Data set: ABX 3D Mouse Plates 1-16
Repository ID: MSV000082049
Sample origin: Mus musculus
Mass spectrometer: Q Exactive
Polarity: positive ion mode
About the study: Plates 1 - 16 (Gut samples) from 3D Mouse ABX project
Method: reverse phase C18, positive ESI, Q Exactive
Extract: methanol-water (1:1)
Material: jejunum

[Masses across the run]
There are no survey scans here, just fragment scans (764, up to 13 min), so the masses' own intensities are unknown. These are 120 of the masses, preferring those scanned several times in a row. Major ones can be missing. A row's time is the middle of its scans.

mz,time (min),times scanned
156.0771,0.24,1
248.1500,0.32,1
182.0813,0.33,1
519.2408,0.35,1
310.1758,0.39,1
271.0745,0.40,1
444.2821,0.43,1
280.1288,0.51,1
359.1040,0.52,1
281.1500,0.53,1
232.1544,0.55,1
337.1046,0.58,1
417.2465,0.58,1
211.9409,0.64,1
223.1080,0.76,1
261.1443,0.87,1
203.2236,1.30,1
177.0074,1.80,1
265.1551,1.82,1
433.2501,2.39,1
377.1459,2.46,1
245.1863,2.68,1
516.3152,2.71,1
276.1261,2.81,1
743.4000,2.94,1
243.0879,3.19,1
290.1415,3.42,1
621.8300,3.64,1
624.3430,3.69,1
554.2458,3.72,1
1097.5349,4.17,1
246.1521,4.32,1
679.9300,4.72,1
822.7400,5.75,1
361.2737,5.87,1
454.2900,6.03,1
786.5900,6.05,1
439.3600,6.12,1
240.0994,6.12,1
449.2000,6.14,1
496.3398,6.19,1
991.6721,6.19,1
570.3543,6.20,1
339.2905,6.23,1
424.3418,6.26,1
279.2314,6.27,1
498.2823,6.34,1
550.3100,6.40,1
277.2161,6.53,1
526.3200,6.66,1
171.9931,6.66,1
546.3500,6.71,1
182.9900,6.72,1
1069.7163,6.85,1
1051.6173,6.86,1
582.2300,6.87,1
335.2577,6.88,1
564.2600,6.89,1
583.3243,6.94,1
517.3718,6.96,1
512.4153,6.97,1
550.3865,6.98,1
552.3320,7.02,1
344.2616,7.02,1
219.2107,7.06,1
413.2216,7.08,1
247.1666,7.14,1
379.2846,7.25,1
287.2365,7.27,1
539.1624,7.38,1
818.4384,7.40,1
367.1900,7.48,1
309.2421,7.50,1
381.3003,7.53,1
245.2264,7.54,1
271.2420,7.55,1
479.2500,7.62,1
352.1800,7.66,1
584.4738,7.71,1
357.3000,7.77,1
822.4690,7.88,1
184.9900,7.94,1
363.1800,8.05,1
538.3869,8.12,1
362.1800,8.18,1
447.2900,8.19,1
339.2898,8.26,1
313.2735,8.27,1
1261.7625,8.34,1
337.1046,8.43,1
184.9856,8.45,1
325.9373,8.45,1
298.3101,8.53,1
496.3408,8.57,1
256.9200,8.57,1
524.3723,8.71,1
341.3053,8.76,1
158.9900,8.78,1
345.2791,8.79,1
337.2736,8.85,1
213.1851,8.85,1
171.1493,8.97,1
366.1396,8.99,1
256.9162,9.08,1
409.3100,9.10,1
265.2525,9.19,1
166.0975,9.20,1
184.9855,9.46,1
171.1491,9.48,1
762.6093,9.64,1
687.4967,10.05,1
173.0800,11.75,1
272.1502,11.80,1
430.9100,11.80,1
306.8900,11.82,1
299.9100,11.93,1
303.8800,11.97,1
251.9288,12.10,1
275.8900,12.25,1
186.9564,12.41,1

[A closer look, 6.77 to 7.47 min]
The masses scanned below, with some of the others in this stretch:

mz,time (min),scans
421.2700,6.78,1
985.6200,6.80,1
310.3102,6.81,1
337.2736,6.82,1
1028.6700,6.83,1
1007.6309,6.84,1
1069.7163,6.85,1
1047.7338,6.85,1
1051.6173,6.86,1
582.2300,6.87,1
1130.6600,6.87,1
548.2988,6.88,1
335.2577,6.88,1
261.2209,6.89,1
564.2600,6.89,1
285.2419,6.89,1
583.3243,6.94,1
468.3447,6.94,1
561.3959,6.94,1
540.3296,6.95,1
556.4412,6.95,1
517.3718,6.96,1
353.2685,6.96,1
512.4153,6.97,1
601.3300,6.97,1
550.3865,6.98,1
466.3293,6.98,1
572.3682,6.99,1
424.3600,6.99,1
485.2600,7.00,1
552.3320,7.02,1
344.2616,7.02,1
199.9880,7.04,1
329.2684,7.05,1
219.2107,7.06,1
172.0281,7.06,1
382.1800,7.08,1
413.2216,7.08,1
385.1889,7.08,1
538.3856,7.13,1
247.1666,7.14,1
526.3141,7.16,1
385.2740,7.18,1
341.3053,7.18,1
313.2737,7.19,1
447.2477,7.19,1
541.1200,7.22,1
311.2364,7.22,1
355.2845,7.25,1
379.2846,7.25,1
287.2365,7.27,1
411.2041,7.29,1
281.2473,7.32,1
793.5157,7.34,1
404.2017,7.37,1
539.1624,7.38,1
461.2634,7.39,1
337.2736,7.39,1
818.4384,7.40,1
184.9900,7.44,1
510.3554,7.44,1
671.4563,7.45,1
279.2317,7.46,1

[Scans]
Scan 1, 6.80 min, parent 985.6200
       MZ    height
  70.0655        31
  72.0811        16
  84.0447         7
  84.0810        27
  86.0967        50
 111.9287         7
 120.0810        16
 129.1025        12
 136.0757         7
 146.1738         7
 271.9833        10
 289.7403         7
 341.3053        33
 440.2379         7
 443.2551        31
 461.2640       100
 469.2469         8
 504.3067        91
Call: Probably LPE 18:0, C23H48NO7P, as [2M+Na]+. Another ion of the same compound would help confirm this. Estimated probability 0.72.
Peak formulas, by exact mass:
  136.0757 C8H10NO+
  129.1025 C6H13N2O+
  120.0810 C8H10N+
  86.0967 C5H12N+
  84.0810 C5H10N+
  84.0447 C4H6NO+
  72.0811 C4H10N+
  70.0655 C4H8N+

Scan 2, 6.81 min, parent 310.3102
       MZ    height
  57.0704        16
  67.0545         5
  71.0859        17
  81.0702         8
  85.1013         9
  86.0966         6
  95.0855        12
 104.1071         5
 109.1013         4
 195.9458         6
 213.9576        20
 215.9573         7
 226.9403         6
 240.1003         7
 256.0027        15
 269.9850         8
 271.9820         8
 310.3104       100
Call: Tentative composition C20H40NO+. This scan alone may not settle the call. Estimated probability 0.82.
Peak formulas, by exact mass:
  310.3104 precursor
  109.1013 C8H13+
  104.1071 C5H14NO+
  95.0855 C7H11+
  86.0966 C5H12N+
  85.1013 C6H13+
  81.0702 C6H9+
  71.0859 C5H11+
  67.0545 C5H7+
  57.0704 C4H9+

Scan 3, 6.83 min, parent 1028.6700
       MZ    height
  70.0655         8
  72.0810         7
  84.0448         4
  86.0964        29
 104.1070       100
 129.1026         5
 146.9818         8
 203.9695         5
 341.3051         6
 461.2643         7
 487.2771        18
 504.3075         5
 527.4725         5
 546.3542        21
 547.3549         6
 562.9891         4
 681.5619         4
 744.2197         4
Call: Low-mass fragments fit 104.1070 C5H14NO+, 86.0964 C5H12N+, 72.0810 C4H10N+, 70.0655 C4H8N+.

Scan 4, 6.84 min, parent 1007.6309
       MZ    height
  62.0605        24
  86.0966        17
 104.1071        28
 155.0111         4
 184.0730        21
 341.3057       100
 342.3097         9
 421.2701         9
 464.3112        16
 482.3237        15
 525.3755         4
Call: Low-mass fragments fit 104.1071 C5H14NO+, 86.0966 C5H12N+, 62.0605 C2H8NO+.

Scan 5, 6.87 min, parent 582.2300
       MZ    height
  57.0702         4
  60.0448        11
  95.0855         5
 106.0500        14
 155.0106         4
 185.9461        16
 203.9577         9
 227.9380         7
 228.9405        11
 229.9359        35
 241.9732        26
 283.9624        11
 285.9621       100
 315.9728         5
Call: Low-mass fragments fit 106.0500 C3H8NO3+, 95.0855 C7H11+, 60.0448 C2H6NO+.

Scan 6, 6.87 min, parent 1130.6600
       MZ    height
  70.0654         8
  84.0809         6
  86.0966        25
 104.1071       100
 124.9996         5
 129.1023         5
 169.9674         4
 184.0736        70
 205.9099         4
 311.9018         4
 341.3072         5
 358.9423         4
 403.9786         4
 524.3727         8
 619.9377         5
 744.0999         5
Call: Low-mass fragments fit 104.1071 C5H14NO+, 86.0966 C5H12N+, 84.0809 C5H10N+, 70.0654 C4H8N+.

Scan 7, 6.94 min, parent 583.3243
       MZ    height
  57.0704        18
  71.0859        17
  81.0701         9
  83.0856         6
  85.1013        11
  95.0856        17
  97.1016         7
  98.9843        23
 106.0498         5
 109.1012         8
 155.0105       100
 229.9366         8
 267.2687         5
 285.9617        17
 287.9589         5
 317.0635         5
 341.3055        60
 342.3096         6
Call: Probably LPI 18:0, C27H53O12P, as [M+H-H2O]+. Estimated probability 0.83.
Peak formulas, by exact mass:
  341.3055 C21H41O3+
  317.0635 C9H18O10P+
  267.2687 C18H35O+
  155.0105 C3H8O5P+
  109.1012 C8H13+
  98.9843 H4O4P+
  97.1016 C7H13+
  95.0856 C7H11+
  85.1013 C6H13+
  83.0856 C6H11+
  81.0701 C6H9+
  71.0859 C5H11+
  57.0704 C4H9+

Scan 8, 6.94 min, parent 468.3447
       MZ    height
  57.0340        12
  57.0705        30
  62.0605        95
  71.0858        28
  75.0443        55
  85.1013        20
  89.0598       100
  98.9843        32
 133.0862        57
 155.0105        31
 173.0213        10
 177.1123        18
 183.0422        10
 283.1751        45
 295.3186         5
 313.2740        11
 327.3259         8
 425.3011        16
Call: Tentatively the lipid LPE O-18:0 (C23H50NO6P, [M+H]+). Estimated probability 0.58.
Peak formulas, by exact mass:
  425.3011 C21H46O6P+ (C2H5N lost)
  327.3259 C21H43O2+
  313.2740 C19H37O3+
  183.0422 C5H12O5P+
  173.0213 C3H10O6P+
  155.0105 C3H8O5P+
  98.9843 H4O4P+
  85.1013 C6H13+
  75.0443 C3H7O2+
  71.0858 C5H11+
  62.0605 C2H8NO+
  57.0705 C4H9+
  57.0340 C3H5O+

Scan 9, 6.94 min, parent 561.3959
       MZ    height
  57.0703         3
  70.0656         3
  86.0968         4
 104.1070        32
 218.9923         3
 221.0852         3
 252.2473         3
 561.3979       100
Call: Low-mass fragments fit 104.1070 C5H14NO+, 86.0968 C5H12N+, 70.0656 C4H8N+, 57.0703 C4H9+.

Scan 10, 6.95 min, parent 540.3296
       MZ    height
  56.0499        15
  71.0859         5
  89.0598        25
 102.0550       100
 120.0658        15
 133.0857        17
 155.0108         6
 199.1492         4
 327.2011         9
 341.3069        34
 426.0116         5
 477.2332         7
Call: Ion C25H51NO9P+, likely [M+H]+ of C25H50NO9P; structure open. Estimated probability 0.95. Class: Glycerophospholipids.
Ranked candidates for C25H50NO9P [M+H]+:
  0.28 CCCCCCCCCCCCCCCCCC(=O)OCC(O)COP(=O)(O)OC(C)C(N)C(=O)O
  0.09 CCCCCCCCCCCCCCCCCC(=O)OCC(O)COP(=O)(O)OCC(NC)C(=O)O
  0.03 CCCCCCCCCCCCCCCCCC(=O)OCC(O)COP(=O)(O)OCC(N)C(=O)OC
  0.60 something else
Peak formulas, by exact mass:
  341.3069 C21H41O3+
  199.1492 C15H19+
  155.0108 C3H8O5P+
  133.0857 C6H13O3+
  120.0658 C4H10NO3+
  102.0550 C4H8NO2+
  89.0598 C4H9O2+
  71.0859 C5H11+
  56.0499 C3H6N+

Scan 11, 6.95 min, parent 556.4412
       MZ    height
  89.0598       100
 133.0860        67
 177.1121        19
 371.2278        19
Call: [M+NH4]+ of C28H58O9; probably Octaethylene glycol monododecyl ether, CCCCCCCCCCCCOCCOCCOCCOCCOCCOCCOCCOCCO or a near isomer. Estimated probability 0.74. Class: Organooxygen compounds.
Peak formulas, by exact mass:
  371.2278 C16H35O9+
  177.1121 C8H17O4+
  133.0860 C6H13O3+
  89.0598 C4H9O2+

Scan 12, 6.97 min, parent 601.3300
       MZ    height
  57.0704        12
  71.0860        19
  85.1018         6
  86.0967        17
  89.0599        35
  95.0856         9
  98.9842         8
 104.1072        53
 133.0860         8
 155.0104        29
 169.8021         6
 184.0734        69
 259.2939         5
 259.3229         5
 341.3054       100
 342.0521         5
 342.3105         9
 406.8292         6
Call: Low-mass fragments fit 133.0860 C6H13O3+, 104.1072 C5H14NO+, 95.0856 C7H11+, 89.0599 C4H9O2+, 86.0967 C5H12N+, 85.1018 C6H13+, 71.0860 C5H11+, 57.0704 C4H9+.

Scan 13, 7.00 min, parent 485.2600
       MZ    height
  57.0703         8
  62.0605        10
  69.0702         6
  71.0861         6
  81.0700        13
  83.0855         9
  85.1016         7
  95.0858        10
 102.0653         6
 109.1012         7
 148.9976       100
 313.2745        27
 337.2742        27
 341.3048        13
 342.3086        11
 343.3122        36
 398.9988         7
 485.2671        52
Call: Low-mass fragments fit 109.1012 C8H13+, 95.0858 C7H11+, 85.1016 C6H13+, 83.0855 C6H11+, 81.0700 C6H9+, 71.0861 C5H11+, 69.0702 C5H9+, 62.0605 C2H8NO+, 57.0703 C4H9+.

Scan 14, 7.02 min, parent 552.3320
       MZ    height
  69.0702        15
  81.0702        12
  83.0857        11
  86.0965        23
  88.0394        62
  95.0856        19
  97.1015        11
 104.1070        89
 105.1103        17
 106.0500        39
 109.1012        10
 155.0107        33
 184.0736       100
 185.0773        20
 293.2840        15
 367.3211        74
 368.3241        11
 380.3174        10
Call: Tentatively the lipid LPS 20:1 (C26H50NO9P, [M+H]+). Estimated probability 0.61.
Peak formulas, by exact mass:
  380.3174 C23H42NO3+
  367.3211 C23H43O3+
  293.2840 C20H37O+
  184.0736 C5H15NO4P+
  155.0107 C3H8O5P+
  109.1012 C8H13+
  106.0500 C3H8NO3+
  104.1070 C5H14NO+
  97.1015 C7H13+
  95.0856 C7H11+
  88.0394 C3H6NO2+
  86.0965 C5H12N+
  83.0857 C6H11+
  81.0702 C6H9+
  69.0702 C5H9+

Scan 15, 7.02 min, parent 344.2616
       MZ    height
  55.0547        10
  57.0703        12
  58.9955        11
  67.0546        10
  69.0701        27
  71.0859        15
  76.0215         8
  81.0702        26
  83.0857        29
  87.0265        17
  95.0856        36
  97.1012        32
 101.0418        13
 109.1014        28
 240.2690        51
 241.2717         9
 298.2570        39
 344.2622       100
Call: Ion C19H38NO2S+, likely [M+H]+ of C19H37NO2S; structure open. Estimated probability 0.87. Class: Carboxylic acids and derivatives.
Ranked candidates for C19H37NO2S [M+H]+:
  0.21 CCCCCCCCCCCCCCCC1NC(C(=O)O)CS1 (in silico)
  0.79 something else
Peak formulas, by exact mass:
  344.2622 precursor
  298.2570 C18H36NS+ (CH2O2 lost)
  240.2690 C16H34N+
  109.1014 C8H13+
  101.0418 C5H9S+
  97.1012 C7H13+
  95.0856 C7H11+
  87.0265 C4H7S+
  83.0857 C6H11+
  81.0702 C6H9+
  76.0215 C2H6NS+
  71.0859 C5H11+
  69.0701 C5H9+
  67.0546 C5H7+
  58.9955 C2H3S+
  57.0703 C4H9+
  55.0547 C4H7+

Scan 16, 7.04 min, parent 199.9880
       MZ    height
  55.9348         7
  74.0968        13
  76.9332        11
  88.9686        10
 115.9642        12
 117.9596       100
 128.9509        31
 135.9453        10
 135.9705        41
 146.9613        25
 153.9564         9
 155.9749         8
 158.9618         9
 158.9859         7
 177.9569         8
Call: Likely inorganic or metal-containing ion. Estimated probability 0.80.

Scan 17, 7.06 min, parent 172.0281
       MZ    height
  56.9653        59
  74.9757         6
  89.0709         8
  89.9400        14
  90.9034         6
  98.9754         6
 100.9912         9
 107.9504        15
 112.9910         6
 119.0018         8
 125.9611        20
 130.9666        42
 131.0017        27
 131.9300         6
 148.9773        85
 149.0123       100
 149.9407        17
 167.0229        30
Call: Probably not a sample metabolite as such: calcium adduct ion, CaC6H9N2Na+. Estimated probability 0.75.

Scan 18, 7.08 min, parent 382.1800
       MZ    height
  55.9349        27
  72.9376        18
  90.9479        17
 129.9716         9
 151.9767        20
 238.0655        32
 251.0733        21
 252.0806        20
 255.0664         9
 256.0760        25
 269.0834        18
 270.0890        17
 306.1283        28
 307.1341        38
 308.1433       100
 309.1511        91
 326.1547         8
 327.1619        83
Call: Probably not a sample metabolite as such: iron adduct ion, FeC16H37NO3Cl+. Estimated probability 0.69.

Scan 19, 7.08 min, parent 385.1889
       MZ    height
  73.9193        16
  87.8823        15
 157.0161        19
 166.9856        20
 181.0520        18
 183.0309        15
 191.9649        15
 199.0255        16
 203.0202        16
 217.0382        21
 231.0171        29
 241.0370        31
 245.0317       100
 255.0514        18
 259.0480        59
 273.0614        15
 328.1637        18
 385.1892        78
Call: Likely metal adduct ion. Estimated probability 0.84.

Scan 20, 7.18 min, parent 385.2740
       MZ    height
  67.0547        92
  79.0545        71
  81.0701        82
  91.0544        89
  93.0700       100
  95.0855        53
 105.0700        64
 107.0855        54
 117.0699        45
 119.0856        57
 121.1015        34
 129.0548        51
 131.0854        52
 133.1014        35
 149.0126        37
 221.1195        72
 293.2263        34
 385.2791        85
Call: Tentative formulas, best first: C25H37O3+ 0.87. Assuming C25H37O3+: fragments: 293.2263 C22H29+, 133.1014 C10H13+, 131.0854 C10H11+, 129.0548 C6H9O3+, 121.1015 C9H13+, 119.0856 C9H11+, 117.0699 C9H9+, 107.0855 C8H11+, 105.0700 C8H9+, 95.0855 C7H11+, 93.0700 C7H9+, 91.0544 C7H7+, 81.0701 C6H9+, 79.0545 C6H7+, 67.0547 C5H7+.

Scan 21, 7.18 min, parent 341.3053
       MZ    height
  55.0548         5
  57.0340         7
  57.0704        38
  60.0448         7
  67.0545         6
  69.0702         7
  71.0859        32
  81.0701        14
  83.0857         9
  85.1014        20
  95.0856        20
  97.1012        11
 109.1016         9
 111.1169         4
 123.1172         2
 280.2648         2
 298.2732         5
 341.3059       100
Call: Probably MG 18:0, C21H42O4, as [M+H-H2O]+. Estimated probability 0.81.
Peak formulas, by exact mass:
  341.3059 precursor
  123.1172 C9H15+
  111.1169 C8H15+
  109.1016 C8H13+
  97.1012 C7H13+
  95.0856 C7H11+
  85.1014 C6H13+
  83.0857 C6H11+
  81.0701 C6H9+
  71.0859 C5H11+
  69.0702 C5H9+
  67.0545 C5H7+
  57.0704 C4H9+
  57.0340 C3H5O+
  55.0548 C4H7+

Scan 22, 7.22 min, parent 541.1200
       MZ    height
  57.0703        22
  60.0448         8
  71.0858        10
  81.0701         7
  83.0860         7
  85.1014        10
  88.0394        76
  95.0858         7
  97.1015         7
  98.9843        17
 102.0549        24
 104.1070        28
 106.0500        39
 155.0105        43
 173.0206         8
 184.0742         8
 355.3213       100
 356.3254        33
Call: Low-mass fragments fit 106.0500 C3H8NO3+, 104.1070 C5H14NO+, 102.0549 C4H8NO2+, 97.1015 C7H13+, 95.0858 C7H11+, 88.0394 C3H6NO2+, 85.1014 C6H13+, 83.0860 C6H11+, 81.0701 C6H9+, 71.0858 C5H11+, 60.0448 C2H6NO+, 57.0703 C4H9+.

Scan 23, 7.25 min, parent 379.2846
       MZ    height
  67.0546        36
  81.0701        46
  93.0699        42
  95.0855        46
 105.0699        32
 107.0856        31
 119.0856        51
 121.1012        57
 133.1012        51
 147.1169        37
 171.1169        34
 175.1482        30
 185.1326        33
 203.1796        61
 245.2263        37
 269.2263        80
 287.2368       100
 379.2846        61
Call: Ion C23H39O4+, likely [M+H]+ of C23H38O4; structure open. Estimated probability 0.99. Class: Glycerolipids.
Peak formulas, by exact mass:
  379.2846 precursor
  287.2368 C20H31O+ (C3H8O3 lost)
  269.2263 C20H29+
  245.2263 C18H29+
  203.1796 C15H23+
  185.1326 C14H17+
  175.1482 C13H19+
  171.1169 C13H15+
  147.1169 C11H15+
  133.1012 C10H13+
  121.1012 C9H13+
  119.0856 C9H11+
  107.0856 C8H11+
  105.0699 C8H9+
  95.0855 C7H11+
  93.0699 C7H9+
  81.0701 C6H9+
  67.0546 C5H7+

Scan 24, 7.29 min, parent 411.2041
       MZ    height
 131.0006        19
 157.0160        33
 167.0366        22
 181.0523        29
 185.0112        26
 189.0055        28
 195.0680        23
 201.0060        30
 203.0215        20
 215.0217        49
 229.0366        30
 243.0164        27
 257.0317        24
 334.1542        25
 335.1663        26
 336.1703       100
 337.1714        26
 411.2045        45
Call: Likely metal adduct ion. Estimated probability 0.74.

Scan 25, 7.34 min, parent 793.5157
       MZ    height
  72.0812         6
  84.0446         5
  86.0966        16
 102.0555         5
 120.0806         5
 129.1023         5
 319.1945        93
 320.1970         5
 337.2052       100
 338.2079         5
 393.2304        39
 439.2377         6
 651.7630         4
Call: Low-mass fragments fit 86.0966 C5H12N+, 72.0812 C4H10N+.

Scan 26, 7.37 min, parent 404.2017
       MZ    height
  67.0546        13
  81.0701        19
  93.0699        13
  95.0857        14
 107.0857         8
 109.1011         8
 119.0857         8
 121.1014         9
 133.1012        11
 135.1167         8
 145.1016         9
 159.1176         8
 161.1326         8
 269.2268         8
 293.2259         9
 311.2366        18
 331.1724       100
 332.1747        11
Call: Low-mass fragments fit 161.1326 C12H17+, 159.1176 C12H15+, 145.1016 C11H13+, 135.1167 C10H15+, 133.1012 C10H13+, 121.1014 C9H13+, 119.0857 C9H11+, 109.1011 C8H13+, 107.0857 C8H11+, 95.0857 C7H11+, 93.0699 C7H9+, 81.0701 C6H9+, 67.0546 C5H7+.

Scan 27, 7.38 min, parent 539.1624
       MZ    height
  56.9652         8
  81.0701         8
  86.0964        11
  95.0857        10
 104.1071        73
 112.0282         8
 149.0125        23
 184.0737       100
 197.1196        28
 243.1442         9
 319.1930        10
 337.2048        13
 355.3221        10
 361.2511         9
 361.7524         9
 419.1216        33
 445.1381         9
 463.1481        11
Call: Low-mass fragments fit 104.1071 C5H14NO+, 95.0857 C7H11+, 86.0964 C5H12N+, 81.0701 C6H9+.

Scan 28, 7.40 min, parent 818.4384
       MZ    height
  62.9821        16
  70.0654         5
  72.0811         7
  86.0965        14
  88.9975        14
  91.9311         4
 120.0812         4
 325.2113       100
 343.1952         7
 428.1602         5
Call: Low-mass fragments fit 86.0965 C5H12N+, 72.0811 C4H10N+.

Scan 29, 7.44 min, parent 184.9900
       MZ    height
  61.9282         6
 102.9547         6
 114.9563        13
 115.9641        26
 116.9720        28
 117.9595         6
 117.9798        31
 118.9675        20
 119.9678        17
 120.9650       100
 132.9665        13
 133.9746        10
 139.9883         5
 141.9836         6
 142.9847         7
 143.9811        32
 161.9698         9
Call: Likely inorganic or metal-containing ion. Estimated probability 0.80.

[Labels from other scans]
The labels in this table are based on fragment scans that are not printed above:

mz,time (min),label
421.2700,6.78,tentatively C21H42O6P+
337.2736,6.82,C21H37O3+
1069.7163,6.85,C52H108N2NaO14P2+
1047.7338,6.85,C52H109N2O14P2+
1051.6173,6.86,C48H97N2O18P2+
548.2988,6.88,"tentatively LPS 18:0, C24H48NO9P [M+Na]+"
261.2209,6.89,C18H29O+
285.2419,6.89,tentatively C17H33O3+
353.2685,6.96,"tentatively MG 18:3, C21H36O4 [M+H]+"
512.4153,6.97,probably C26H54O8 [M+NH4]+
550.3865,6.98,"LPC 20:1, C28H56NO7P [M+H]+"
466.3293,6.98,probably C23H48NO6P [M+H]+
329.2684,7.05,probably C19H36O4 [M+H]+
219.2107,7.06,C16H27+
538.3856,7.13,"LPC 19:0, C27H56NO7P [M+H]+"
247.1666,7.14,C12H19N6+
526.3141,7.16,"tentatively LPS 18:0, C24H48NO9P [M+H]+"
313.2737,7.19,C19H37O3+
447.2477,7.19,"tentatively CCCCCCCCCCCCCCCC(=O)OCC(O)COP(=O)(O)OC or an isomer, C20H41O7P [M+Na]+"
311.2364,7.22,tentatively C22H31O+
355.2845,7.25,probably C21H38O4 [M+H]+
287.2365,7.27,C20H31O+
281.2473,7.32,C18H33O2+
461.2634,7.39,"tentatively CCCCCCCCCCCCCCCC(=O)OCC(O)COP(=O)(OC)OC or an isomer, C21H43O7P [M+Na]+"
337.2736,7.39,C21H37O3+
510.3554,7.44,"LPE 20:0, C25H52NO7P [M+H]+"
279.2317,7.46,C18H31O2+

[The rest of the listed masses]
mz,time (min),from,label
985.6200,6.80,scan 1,"likely LPE 18:0, C23H48NO7P [2M+Na]+"
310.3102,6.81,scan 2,tentatively C20H40NO+
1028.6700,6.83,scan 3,unlabelled
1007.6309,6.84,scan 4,unlabelled
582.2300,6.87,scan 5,unlabelled
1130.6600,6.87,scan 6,unlabelled
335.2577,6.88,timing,probably [M+H-H2O]+ of the molecule that gives 353.2685 (tentatively MG 18:3)
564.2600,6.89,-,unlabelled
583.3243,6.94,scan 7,"likely LPI 18:0, C27H53O12P [M+H-H2O]+"
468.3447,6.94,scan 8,"tentatively LPE O-18:0, C23H50NO6P [M+H]+"
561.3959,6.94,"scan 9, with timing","probably [M+Na]+ of the molecule that gives 556.4412 (likely Octaethylene glycol monododecyl ether or an isomer), usually a lab contaminant"
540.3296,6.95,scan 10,probably C25H50NO9P [M+H]+
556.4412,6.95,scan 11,"likely Octaethylene glycol monododecyl ether or an isomer, C28H58O9 [M+NH4]+, usually a lab contaminant"
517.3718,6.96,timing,probably [M+Na]+ of the molecule that gives 512.4153 (C26H54O8)
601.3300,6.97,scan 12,unlabelled
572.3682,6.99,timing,probably [M+Na]+ of the molecule that gives 550.3865 (LPC 20:1)
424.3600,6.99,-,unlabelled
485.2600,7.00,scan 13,unlabelled
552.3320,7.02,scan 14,"tentatively LPS 20:1, C26H50NO9P [M+H]+"
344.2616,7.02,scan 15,probably C19H37NO2S [M+H]+
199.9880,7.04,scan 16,probably an inorganic or metal-containing ion
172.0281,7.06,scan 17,probably a calcium adduct ion
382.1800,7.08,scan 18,probably an iron adduct ion
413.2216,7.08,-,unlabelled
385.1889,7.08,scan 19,probably a metal adduct ion
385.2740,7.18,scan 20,unlabelled
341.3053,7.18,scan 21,"likely MG 18:0, C21H42O4 [M+H-H2O]+"
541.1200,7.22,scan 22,unlabelled
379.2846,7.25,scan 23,probably C23H38O4 [M+H]+
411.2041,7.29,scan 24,probably a metal adduct ion
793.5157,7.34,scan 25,unlabelled
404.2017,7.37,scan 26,unlabelled
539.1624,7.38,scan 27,unlabelled
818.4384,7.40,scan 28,unlabelled
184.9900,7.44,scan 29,probably an inorganic or metal-containing ion
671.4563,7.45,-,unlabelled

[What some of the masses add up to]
- At 6.95 min, 2 masses probably come from one molecule, likely Octaethylene glycol monododecyl ether or an isomer (C28H58O9), usually a lab contaminant: 556.4412 [M+NH4]+ and 561.3959 [M+Na]+.
- At 6.96 min, 2 masses probably come from one molecule, tentatively MG 18:3 (C21H36O4): 353.2685 [M+H]+ and 335.2577 [M+H-H2O]+.
- At 6.97 min, 2 masses probably come from one molecule, C26H54O8: 512.4153 [M+NH4]+ and 517.3718 [M+Na]+.
- At 6.98 min, 2 masses probably come from one molecule, LPC 20:1 (C28H56NO7P): 550.3865 [M+H]+ and 572.3682 [M+Na]+.